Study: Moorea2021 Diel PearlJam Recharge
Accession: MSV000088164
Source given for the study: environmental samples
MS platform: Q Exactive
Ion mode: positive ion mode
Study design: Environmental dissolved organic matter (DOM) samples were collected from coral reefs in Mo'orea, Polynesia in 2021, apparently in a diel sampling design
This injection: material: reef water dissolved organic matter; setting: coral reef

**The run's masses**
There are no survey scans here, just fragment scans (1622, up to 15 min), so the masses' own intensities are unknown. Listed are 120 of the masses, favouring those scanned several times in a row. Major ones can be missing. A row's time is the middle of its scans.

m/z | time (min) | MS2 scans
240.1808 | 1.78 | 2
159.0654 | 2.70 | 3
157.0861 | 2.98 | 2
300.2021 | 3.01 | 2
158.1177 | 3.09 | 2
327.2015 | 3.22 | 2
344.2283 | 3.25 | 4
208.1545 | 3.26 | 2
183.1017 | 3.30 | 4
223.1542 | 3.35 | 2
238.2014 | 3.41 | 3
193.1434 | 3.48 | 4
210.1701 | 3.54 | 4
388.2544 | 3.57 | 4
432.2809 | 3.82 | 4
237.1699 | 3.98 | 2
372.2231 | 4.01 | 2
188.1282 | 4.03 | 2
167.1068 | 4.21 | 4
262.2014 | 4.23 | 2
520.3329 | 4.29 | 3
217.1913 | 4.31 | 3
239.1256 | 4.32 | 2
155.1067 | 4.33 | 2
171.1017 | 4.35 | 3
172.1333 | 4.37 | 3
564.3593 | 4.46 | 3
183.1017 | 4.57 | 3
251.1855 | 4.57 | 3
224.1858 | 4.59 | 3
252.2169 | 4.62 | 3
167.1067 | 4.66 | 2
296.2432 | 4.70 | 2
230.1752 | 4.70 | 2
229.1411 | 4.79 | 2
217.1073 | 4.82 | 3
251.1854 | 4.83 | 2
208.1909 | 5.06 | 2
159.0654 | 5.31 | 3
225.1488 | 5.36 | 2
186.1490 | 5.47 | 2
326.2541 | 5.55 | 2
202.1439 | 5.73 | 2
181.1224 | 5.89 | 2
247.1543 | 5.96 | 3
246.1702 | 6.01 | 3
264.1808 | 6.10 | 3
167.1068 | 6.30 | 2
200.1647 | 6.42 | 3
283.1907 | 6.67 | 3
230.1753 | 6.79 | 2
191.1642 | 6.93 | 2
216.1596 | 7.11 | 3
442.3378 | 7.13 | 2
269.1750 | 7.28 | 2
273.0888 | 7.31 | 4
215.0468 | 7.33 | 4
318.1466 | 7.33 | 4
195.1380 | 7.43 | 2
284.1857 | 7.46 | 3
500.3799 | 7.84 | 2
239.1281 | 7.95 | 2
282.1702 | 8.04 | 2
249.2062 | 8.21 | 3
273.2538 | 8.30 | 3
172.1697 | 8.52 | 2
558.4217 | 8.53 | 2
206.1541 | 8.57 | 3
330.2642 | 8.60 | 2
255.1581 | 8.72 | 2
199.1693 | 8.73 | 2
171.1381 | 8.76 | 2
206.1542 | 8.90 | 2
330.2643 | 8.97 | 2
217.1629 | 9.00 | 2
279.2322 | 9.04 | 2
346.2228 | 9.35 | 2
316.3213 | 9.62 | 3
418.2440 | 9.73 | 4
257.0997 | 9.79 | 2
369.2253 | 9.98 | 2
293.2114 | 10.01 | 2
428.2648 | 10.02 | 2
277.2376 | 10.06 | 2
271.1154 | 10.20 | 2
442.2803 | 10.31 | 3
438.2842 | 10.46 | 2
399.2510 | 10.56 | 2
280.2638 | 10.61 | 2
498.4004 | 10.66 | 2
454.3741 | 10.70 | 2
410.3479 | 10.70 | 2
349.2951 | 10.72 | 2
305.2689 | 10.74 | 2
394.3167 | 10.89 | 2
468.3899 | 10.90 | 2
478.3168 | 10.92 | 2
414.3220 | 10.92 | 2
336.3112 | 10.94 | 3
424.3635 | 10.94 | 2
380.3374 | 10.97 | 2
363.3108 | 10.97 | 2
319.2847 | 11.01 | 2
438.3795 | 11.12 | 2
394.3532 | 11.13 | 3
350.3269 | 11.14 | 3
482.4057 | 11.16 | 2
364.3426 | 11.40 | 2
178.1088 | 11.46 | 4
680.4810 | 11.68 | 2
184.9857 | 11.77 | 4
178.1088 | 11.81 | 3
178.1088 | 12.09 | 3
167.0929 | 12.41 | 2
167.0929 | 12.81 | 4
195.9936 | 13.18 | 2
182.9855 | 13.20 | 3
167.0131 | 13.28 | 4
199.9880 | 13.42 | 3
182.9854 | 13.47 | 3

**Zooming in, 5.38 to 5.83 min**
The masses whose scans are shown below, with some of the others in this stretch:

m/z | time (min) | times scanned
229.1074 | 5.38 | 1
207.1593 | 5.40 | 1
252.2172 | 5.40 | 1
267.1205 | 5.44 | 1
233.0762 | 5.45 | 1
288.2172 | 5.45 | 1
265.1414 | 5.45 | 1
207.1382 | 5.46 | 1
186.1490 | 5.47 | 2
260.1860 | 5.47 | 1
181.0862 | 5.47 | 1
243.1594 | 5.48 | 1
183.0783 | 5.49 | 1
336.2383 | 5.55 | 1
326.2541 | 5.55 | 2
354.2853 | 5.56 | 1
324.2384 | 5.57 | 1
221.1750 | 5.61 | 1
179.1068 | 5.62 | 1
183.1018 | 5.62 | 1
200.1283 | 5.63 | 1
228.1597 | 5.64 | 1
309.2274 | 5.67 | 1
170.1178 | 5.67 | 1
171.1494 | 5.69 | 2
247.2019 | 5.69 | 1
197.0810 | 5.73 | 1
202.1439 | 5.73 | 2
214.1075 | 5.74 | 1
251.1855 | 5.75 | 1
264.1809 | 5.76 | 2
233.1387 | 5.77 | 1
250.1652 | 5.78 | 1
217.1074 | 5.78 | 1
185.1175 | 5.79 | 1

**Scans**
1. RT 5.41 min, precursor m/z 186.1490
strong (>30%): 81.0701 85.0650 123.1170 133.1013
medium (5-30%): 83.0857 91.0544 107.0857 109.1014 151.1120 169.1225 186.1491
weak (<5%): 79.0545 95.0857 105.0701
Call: The ion is C10H20NO2+.
Peak assignments:
  186.1491 C10H20NO2+ (precursor)
  169.1225 C10H17O2+ loss of NH3
  151.1120 C10H15O+ loss of H2O + NH3
  133.1013 C10H13+ loss of 2 H2O + NH3
  123.1170 C9H15+ loss of CH5NO2
  109.1014 C8H13+ loss of C2H7NO2
  107.0857 C8H11+
  105.0701 C8H9+
  95.0857 C7H11+ loss of C3H9NO2
  91.0544 C7H7+
  85.0650 C5H9O+
  83.0857 C6H11+
  81.0701 C6H9+
  79.0545 C6H7+

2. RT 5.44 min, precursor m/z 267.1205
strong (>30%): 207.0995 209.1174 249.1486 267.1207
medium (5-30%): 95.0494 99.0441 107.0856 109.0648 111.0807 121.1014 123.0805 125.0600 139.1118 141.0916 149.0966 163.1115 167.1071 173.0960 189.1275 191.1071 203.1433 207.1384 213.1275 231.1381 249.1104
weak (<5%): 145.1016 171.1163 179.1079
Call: C12H20NaO5+; most likely C12H20O5 as [M+Na]+. No structure assigned.
Peak assignments:
  267.1207 C12H20NaO5+ (precursor)
  249.1104 C12H18NaO4+ loss of H2O
  209.1174 C12H17O3+
  207.0995 C10H16NaO3+ loss of C2H4O2
  191.1071 C12H15O2+
  173.0960 C12H13O+
  167.1071 C10H15O2+
  163.1115 C11H15O+
  149.0966 C10H13O+
  145.1016 C11H13+
  141.0916 C8H13O2+
  139.1118 C9H15O+
  125.0600 C7H9O2+
  123.0805 C8H11O+
  121.1014 C9H13+
  111.0807 C7H11O+
  109.0648 C7H9O+
  107.0856 C8H11+
  99.0441 C5H7O2+
  95.0494 C6H7O+

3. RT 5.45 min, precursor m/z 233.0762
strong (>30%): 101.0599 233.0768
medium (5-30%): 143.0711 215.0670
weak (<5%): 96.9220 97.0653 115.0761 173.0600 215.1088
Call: Ranked ion formulas (unconfirmed): C10H18O2PS+, score 0.14. Small ions: 101.0599 C5H9O2+.

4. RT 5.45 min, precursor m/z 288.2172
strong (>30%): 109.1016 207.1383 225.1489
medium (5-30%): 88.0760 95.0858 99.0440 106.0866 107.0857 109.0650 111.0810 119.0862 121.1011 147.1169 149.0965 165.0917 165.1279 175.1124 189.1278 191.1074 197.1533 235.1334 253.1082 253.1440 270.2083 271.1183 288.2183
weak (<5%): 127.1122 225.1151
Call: The ion is C15H30NO4+.
Peak assignments:
  288.2183 C15H30NO4+ (precursor)
  225.1489 C13H21O3+
  207.1383 C13H19O2+
  197.1533 C12H21O2+ loss of C3H9NO2
  189.1278 C13H17O+
  175.1124 C12H15O+
  149.0965 C10H13O+
  147.1169 C11H15+
  127.1122 C8H15O+
  121.1011 C9H13+
  119.0862 C9H11+
  111.0810 C7H11O+
  109.1016 C8H13+
  109.0650 C7H9O+
  107.0857 C8H11+
  99.0440 C5H7O2+
  95.0858 C7H11+

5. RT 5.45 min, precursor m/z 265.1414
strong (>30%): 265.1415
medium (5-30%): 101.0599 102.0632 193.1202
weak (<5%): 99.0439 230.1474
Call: C13H22NaO4+; most likely C13H22O4 as [M+Na]+. No structure assigned.
Peak assignments:
  265.1415 C13H22NaO4+ (precursor)
  193.1202 C10H18NaO2+ loss of C3H4O2
  101.0599 C5H9O2+
  99.0439 C5H7O2+

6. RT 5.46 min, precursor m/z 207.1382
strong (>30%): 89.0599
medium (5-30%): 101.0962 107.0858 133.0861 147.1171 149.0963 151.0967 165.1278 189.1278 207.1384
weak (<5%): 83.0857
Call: The ion is C13H19O2+.
Peak assignments:
  207.1384 C13H19O2+ (precursor)
  189.1278 C13H17O+ loss of H2O
  165.1278 C11H17O+ loss of C2H2O
  149.0963 C10H13O+ loss of C3H6O
  147.1171 C11H15+ loss of C2H4O2
  107.0858 C8H11+
  101.0962 C6H13O+
  83.0857 C6H11+

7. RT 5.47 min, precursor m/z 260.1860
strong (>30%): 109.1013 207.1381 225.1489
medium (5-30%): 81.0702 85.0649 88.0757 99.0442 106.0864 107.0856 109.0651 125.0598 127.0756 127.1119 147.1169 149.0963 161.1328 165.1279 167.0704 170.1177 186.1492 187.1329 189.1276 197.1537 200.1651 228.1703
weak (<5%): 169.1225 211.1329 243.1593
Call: Comes out with scan 5, and the two masses fit one molecule, C13H22O4, as [M+Na]+ there and [M+NH4]+ here. So this ion is probably C13H26NO4+.
Peak assignments:
  243.1593 C13H23O4+ loss of NH3
  225.1489 C13H21O3+ loss of H2O + NH3
  211.1329 C12H19O3+
  207.1381 C13H19O2+ loss of 2 H2O + NH3
  200.1651 C11H22NO2+ loss of C2H4O2
  197.1537 C12H21O2+ loss of CH5NO2
  189.1276 C13H17O+
  187.1329 C10H19O3+ loss of C3H7NO
  186.1492 C10H20NO2+ loss of C3H6O2
  170.1177 C9H16NO2+ loss of C4H10O2
  169.1225 C10H17O2+ loss of C3H9NO2
  165.1279 C11H17O+
  161.1328 C12H17+
  149.0963 C10H13O+
  147.1169 C11H15+
  127.1119 C8H15O+
  127.0756 C7H11O2+
  125.0598 C7H9O2+
  109.1013 C8H13+
  109.0651 C7H9O+
  107.0856 C8H11+
  99.0442 C5H7O2+
  85.0649 C5H9O+
  81.0702 C6H9+

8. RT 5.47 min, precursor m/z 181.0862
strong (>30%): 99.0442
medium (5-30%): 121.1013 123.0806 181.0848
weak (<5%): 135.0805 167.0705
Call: The ion is C10H13O3+.
Peak assignments:
  181.0848 C10H13O3+ (precursor)
  167.0705 C9H11O3+ loss of CH2
  135.0805 C9H11O+ loss of CH2O2
  123.0806 C8H11O+ loss of C2H2O2
  99.0442 C5H7O2+ loss of C5H6O

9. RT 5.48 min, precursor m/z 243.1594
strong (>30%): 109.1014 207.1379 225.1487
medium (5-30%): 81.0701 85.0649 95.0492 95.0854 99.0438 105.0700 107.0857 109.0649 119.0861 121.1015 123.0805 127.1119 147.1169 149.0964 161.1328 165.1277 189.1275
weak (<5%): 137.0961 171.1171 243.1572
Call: Elutes with scan 5, and together they fit one molecule, C13H22O4, as [M+Na]+ there and [M+H]+ here. That would make the ion C13H23O4+.
Peak assignments:
  243.1572 C13H23O4+ (precursor)
  225.1487 C13H21O3+ loss of H2O
  207.1379 C13H19O2+ loss of 2 H2O
  189.1275 C13H17O+ loss of 3 H2O
  171.1171 C13H15+
  165.1277 C11H17O+ loss of C2H6O3
  161.1328 C12H17+
  149.0964 C10H13O+
  147.1169 C11H15+
  137.0961 C9H13O+
  127.1119 C8H15O+
  123.0805 C8H11O+
  121.1015 C9H13+
  119.0861 C9H11+
  109.1014 C8H13+
  109.0649 C7H9O+
  107.0857 C8H11+
  105.0700 C8H9+
  99.0438 C5H7O2+
  95.0854 C7H11+
  95.0492 C6H7O+
  85.0649 C5H9O+
  81.0701 C6H9+

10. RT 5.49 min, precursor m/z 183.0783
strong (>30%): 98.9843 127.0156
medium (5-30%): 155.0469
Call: Triethyl phosphate, CCOP(=O)(OCC)OCC; C6H15O4P, [M+H]+. No standard was run. Class: Organic phosphoric acids and derivatives.
Peak assignments:
  155.0469 C4H12O4P+ loss of C2H4
  127.0156 C2H8O4P+ loss of C4H8
  98.9843 H4O4P+ loss of C6H12
Possible structures for C6H15O4P [M+H]+ (probability):
  0.98 Triethyl phosphate, CCOP(=O)(OCC)OCC
  0.02 other

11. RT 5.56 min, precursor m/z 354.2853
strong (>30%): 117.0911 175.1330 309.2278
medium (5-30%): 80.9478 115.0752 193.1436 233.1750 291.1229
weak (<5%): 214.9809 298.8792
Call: C17H40NO6+; most likely C17H36O6 as [M+NH4]+. No structure assigned. Class: Organooxygen compounds.
Peak assignments:
  309.2278 C15H33O6+ loss of C2H7N
  193.1436 C9H21O4+
  175.1330 C9H19O3+
  117.0911 C6H13O2+
  115.0752 C6H11O2+
Possible structures for C17H36O6 [M+NH4]+ (probability):
  0.43 CCOCC(C)OCC(C)OCC(C)OCC(C)OCC(C)O
  0.11 CCOC(C)COC(C)COC(C)COC(C)COC(C)CO
  0.03 CCOCCCOCCCOCCCOCCCOCCCO (in silico)
  0.43 other

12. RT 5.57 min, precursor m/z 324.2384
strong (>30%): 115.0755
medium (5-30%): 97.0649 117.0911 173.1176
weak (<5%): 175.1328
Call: C15H34NO6+; most likely C15H30O6 as [M+NH4]+. No structure assigned.
Peak assignments:
  175.1328 C9H19O3+
  173.1176 C9H17O3+
  117.0911 C6H13O2+
  115.0755 C6H11O2+
  97.0649 C6H9O+

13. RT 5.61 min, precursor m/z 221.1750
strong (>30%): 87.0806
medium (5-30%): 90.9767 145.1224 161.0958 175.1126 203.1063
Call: C11H25O4+; most likely C11H24O4 as [M+H]+. No structure assigned. Class: Organooxygen compounds.
Peak assignments:
  145.1224 C8H17O2+ loss of C3H8O2
  87.0806 C5H11O+

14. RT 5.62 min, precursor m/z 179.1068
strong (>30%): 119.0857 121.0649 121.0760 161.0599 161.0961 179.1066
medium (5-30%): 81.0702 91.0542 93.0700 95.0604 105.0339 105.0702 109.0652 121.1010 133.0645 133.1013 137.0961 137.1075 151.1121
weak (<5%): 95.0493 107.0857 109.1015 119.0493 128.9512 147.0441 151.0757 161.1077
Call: The ion is C11H15O2+.
Peak assignments:
  179.1066 C11H15O2+ (precursor)
  161.0961 C11H13O+ loss of H2O
  151.1121 C10H15O+ loss of CO
  151.0757 C9H11O2+ loss of C2H4
  137.0961 C9H13O+ loss of C2H2O
  133.1013 C10H13+ loss of CH2O2
  133.0645 C9H9O+ loss of C2H6O
  121.1010 C9H13+ loss of C2H2O2
  121.0649 C8H9O+ loss of C3H6O
  119.0857 C9H11+ loss of C2H4O2
  119.0493 C8H7O+ loss of C3H8O
  109.1015 C8H13+ loss of C3H2O2
  109.0652 C7H9O+ loss of C4H6O
  107.0857 C8H11+ loss of C3H4O2
  105.0702 C8H9+ loss of C3H6O2
  105.0339 C7H5O+ loss of C4H10O
  95.0493 C6H7O+ loss of C5H8O
  93.0700 C7H9+ loss of C4H6O2
  91.0542 C7H7+ loss of C4H8O2
  81.0702 C6H9+ loss of C5H6O2

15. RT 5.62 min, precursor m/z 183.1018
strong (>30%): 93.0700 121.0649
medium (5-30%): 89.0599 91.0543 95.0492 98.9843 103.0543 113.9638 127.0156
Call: The ion is C10H15O3+.
Peak assignments:
  121.0649 C8H9O+ loss of C2H6O2
  103.0543 C8H7+
  95.0492 C6H7O+ loss of C4H8O2
  93.0700 C7H9+ loss of C3H6O3
  91.0543 C7H7+ loss of C3H8O3
  89.0599 C4H9O2+ loss of C6H6O

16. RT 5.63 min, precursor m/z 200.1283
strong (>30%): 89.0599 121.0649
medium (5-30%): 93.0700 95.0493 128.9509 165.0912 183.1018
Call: [M+NH4]+ of C10H14O3; best candidate, uncertain: 2-(2-phenoxyethoxy)ethanol, OCCOCCOc1ccccc1.
Peak assignments:
  183.1018 C10H15O3+ loss of NH3
  165.0912 C10H13O2+ loss of H2O + NH3
  121.0649 C8H9O+
  95.0493 C6H7O+
  93.0700 C7H9+
  89.0599 C4H9O2+
Possible structures for C10H14O3 [M+NH4]+ (probability):
  0.66 2-(2-phenoxyethoxy)ethanol, OCCOCCOc1ccccc1
  0.34 other

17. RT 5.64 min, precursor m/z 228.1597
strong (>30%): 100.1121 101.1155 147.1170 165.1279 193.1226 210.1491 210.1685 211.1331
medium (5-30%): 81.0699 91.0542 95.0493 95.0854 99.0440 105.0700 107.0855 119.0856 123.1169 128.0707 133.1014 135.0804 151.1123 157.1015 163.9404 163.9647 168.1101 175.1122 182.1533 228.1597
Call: The ion is C12H22NO3+.
Peak assignments:
  228.1597 C12H22NO3+ (precursor)
  211.1331 C12H19O3+ loss of NH3
  210.1491 C12H20NO2+ loss of H2O
  193.1226 C12H17O2+ loss of H2O + NH3
  182.1533 C11H20NO+ loss of CH2O2
  175.1122 C12H15O+ loss of 2 H2O + NH3
  165.1279 C11H17O+ loss of CH5NO2
  157.1015 C12H13+
  151.1123 C10H15O+ loss of C2H7NO2
  147.1170 C11H15+
  135.0804 C9H11O+
  133.1014 C10H13+
  123.1169 C9H15+
  119.0856 C9H11+
  107.0855 C8H11+
  105.0700 C8H9+
  99.0440 C5H7O2+
  95.0854 C7H11+
  95.0493 C6H7O+
  91.0542 C7H7+
  81.0699 C6H9+

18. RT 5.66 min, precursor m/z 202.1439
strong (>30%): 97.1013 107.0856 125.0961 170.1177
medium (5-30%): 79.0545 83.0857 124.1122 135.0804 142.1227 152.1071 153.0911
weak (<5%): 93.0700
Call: The ion is C10H20NO3+. Class: Fatty Acyls.
Peak assignments:
  170.1177 C9H16NO2+ loss of CH4O
  153.0911 C9H13O2+
  152.1071 C9H14NO+
  142.1227 C8H16NO+ loss of C2H4O2
  135.0804 C9H11O+
  125.0961 C8H13O+ loss of C2H7NO2
  124.1122 C8H14N+ loss of C2H6O3
  107.0856 C8H11+
  97.1013 C7H13+
  93.0700 C7H9+
  83.0857 C6H11+
  79.0545 C6H7+

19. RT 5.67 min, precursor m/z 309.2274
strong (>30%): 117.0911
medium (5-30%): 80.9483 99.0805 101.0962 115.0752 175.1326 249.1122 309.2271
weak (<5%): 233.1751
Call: C15H33O6+; most likely C15H32O6 as [M+H]+. No structure assigned.
Peak assignments:
  309.2271 C15H33O6+ (precursor)
  233.1751 C12H25O4+ loss of C3H8O2
  175.1326 C9H19O3+
  117.0911 C6H13O2+
  115.0752 C6H11O2+
  101.0962 C6H13O+
  99.0805 C6H11O+
Possible structures for C15H32O6 [M+H]+ (probability):
  0.20 PPG (5), CC(O)COC(C)COC(C)COC(C)COC(C)CO
  0.10 OCCCOCCCOCCCOCCCOCCCO
  0.08 CC(O)COCC(C)OC(C)COCC(C)OC(C)CO
  0.05 CC(O)COC(C)COCC(C)OCC(C)OCC(C)O
  0.03 CC(O)COCC(C)OCC(C)OCC(C)OCC(C)O (in silico)
  0.54 other

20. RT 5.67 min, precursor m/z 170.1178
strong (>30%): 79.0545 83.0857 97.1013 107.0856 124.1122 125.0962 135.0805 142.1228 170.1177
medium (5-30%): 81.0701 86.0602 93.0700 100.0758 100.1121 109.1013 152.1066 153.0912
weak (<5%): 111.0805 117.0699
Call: The ion is C9H16NO2+. Possibly formed in the source.
Peak assignments:
  170.1177 C9H16NO2+ (precursor)
  153.0912 C9H13O2+ loss of NH3
  152.1066 C9H14NO+ loss of H2O
  142.1228 C8H16NO+ loss of CO
  135.0805 C9H11O+ loss of H2O + NH3
  125.0962 C8H13O+ loss of CH3NO
  124.1122 C8H14N+ loss of CH2O2
  117.0699 C9H9+ loss of 2 H2O + NH3
  111.0805 C7H11O+ loss of C2H5NO
  109.1013 C8H13+ loss of CH3NO2
  107.0856 C8H11+ loss of CH5NO2
  100.1121 C6H14N+ loss of C3H2O2
  100.0758 C5H10NO+ loss of C4H6O
  97.1013 C7H13+ loss of C2H3NO2
  93.0700 C7H9+ loss of C2H7NO2
  86.0602 C4H8NO+ loss of C5H8O
  83.0857 C6H11+ loss of C3H5NO2
  81.0701 C6H9+ loss of C3H7NO2
  79.0545 C6H7+ loss of C3H9NO2

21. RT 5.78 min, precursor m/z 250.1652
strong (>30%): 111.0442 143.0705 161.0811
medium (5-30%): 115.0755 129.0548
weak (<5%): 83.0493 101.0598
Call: C11H24NO5+; most likely C11H20O5 as [M+NH4]+. No structure assigned.
Peak assignments:
  161.0811 C7H13O4+ loss of C4H11NO
  129.0548 C6H9O3+
  115.0755 C6H11O2+
  111.0442 C6H7O2+
  101.0598 C5H9O2+
  83.0493 C5H7O+
Possible structures for C11H20O5 [M+NH4]+ (probability):
  0.11 7-(4-hydroxybutoxy)-7-oxoheptanoic acid, O=C(O)CCCCCC(=O)OCCCCO
  0.08 6-O-(4-hydroxybutyl) 1-O-methyl hexanedioate, COC(=O)CCCCC(=O)OCCCCO
  0.81 other

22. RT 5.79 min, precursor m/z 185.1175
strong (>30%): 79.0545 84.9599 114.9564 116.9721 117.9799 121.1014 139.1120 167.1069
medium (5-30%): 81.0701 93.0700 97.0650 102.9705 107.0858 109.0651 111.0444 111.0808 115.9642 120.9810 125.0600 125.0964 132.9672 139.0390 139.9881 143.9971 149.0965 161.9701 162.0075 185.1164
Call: C10H17O3+; most likely C10H16O3 as [M+H]+. No structure assigned.
Peak assignments:
  185.1164 C10H17O3+ (precursor)
  167.1069 C10H15O2+ loss of H2O
  149.0965 C10H13O+ loss of 2 H2O
  139.1120 C9H15O+ loss of CH2O2
  125.0964 C8H13O+ loss of C2H4O2
  125.0600 C7H9O2+ loss of C3H8O
  121.1014 C9H13+ loss of CH2O2 + H2O
  111.0808 C7H11O+ loss of C3H6O2
  111.0444 C6H7O2+ loss of C4H10O
  109.0651 C7H9O+ loss of C3H8O2
  107.0858 C8H11+ loss of C2H6O3
  97.0650 C6H9O+ loss of C4H8O2
  93.0700 C7H9+ loss of C3H8O3
  81.0701 C6H9+
  79.0545 C6H7+

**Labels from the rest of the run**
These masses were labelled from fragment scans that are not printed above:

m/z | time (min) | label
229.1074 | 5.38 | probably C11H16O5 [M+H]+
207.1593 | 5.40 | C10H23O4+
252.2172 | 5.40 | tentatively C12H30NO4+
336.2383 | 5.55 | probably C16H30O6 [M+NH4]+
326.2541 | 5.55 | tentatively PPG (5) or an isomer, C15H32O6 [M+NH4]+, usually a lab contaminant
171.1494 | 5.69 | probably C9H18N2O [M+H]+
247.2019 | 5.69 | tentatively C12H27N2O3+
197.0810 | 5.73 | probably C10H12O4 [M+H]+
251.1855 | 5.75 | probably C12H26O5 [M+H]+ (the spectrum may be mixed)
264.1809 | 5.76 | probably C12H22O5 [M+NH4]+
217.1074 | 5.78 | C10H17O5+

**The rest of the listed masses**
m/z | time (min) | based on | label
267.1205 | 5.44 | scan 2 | probably C12H20O5 [M+Na]+
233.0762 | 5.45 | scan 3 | unknown
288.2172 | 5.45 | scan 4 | C15H30NO4+
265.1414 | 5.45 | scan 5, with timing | probably [M+Na]+ of the molecule that gives 243.1594 (C13H22O4)
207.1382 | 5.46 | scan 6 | C13H19O2+
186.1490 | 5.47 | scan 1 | C10H20NO2+
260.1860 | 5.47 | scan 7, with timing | probably [M+NH4]+ of the molecule that gives 243.1594 (C13H22O4)
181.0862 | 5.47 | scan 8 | C10H13O3+
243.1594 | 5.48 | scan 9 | probably C13H22O4 [M+H]+
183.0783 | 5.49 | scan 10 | Triethyl phosphate, C6H15O4P [M+H]+, usually a lab contaminant
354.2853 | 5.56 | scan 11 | probably C17H36O6 [M+NH4]+
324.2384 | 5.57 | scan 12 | probably C15H30O6 [M+NH4]+
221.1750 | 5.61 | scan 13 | probably C11H24O4 [M+H]+
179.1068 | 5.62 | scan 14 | C11H15O2+
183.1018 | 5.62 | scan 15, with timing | probably [M+H]+ of the molecule that gives 200.1283 (tentatively 2-(2-phenoxyethoxy)ethanol), usually a lab contaminant
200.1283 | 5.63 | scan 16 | tentatively 2-(2-phenoxyethoxy)ethanol, C10H14O3 [M+NH4]+, usually a lab contaminant
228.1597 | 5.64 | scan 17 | C12H22NO3+
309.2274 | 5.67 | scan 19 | probably C15H32O6 [M+H]+
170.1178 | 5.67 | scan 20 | C9H16NO2+
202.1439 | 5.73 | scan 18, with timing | probably [M+NH4]+ of the molecule that gives 185.1175 (C10H16O3)
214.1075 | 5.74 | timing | probably [M+NH4]+ of the molecule that gives 197.0810 (C10H12O4)
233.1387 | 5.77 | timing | probably [M+H]+ of the molecule that gives 250.1652 (C11H20O5)
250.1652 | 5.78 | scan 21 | probably C11H20O5 [M+NH4]+
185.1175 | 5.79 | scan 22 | probably C10H16O3 [M+H]+

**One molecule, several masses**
- At 5.48 min, 3 masses probably come from one molecule, C13H22O4: 243.1594 [M+H]+, 265.1414 [M+Na]+ and 260.1860 [M+NH4]+.
- At 5.63 min, 2 masses probably come from one molecule, tentatively 2-(2-phenoxyethoxy)ethanol (C10H14O3), usually a lab contaminant: 200.1283 [M+NH4]+ and 183.1018 [M+H]+.
- At 5.73 min, 2 masses probably come from one molecule, C10H12O4: 197.0810 [M+H]+ and 214.1075 [M+NH4]+.
- At 5.78 min, 2 masses probably come from one molecule, C11H20O5: 250.1652 [M+NH4]+ and 233.1387 [M+H]+.
- At 5.79 min, 2 masses probably come from one molecule, C10H16O3: 185.1175 [M+H]+ and 202.1439 [M+NH4]+.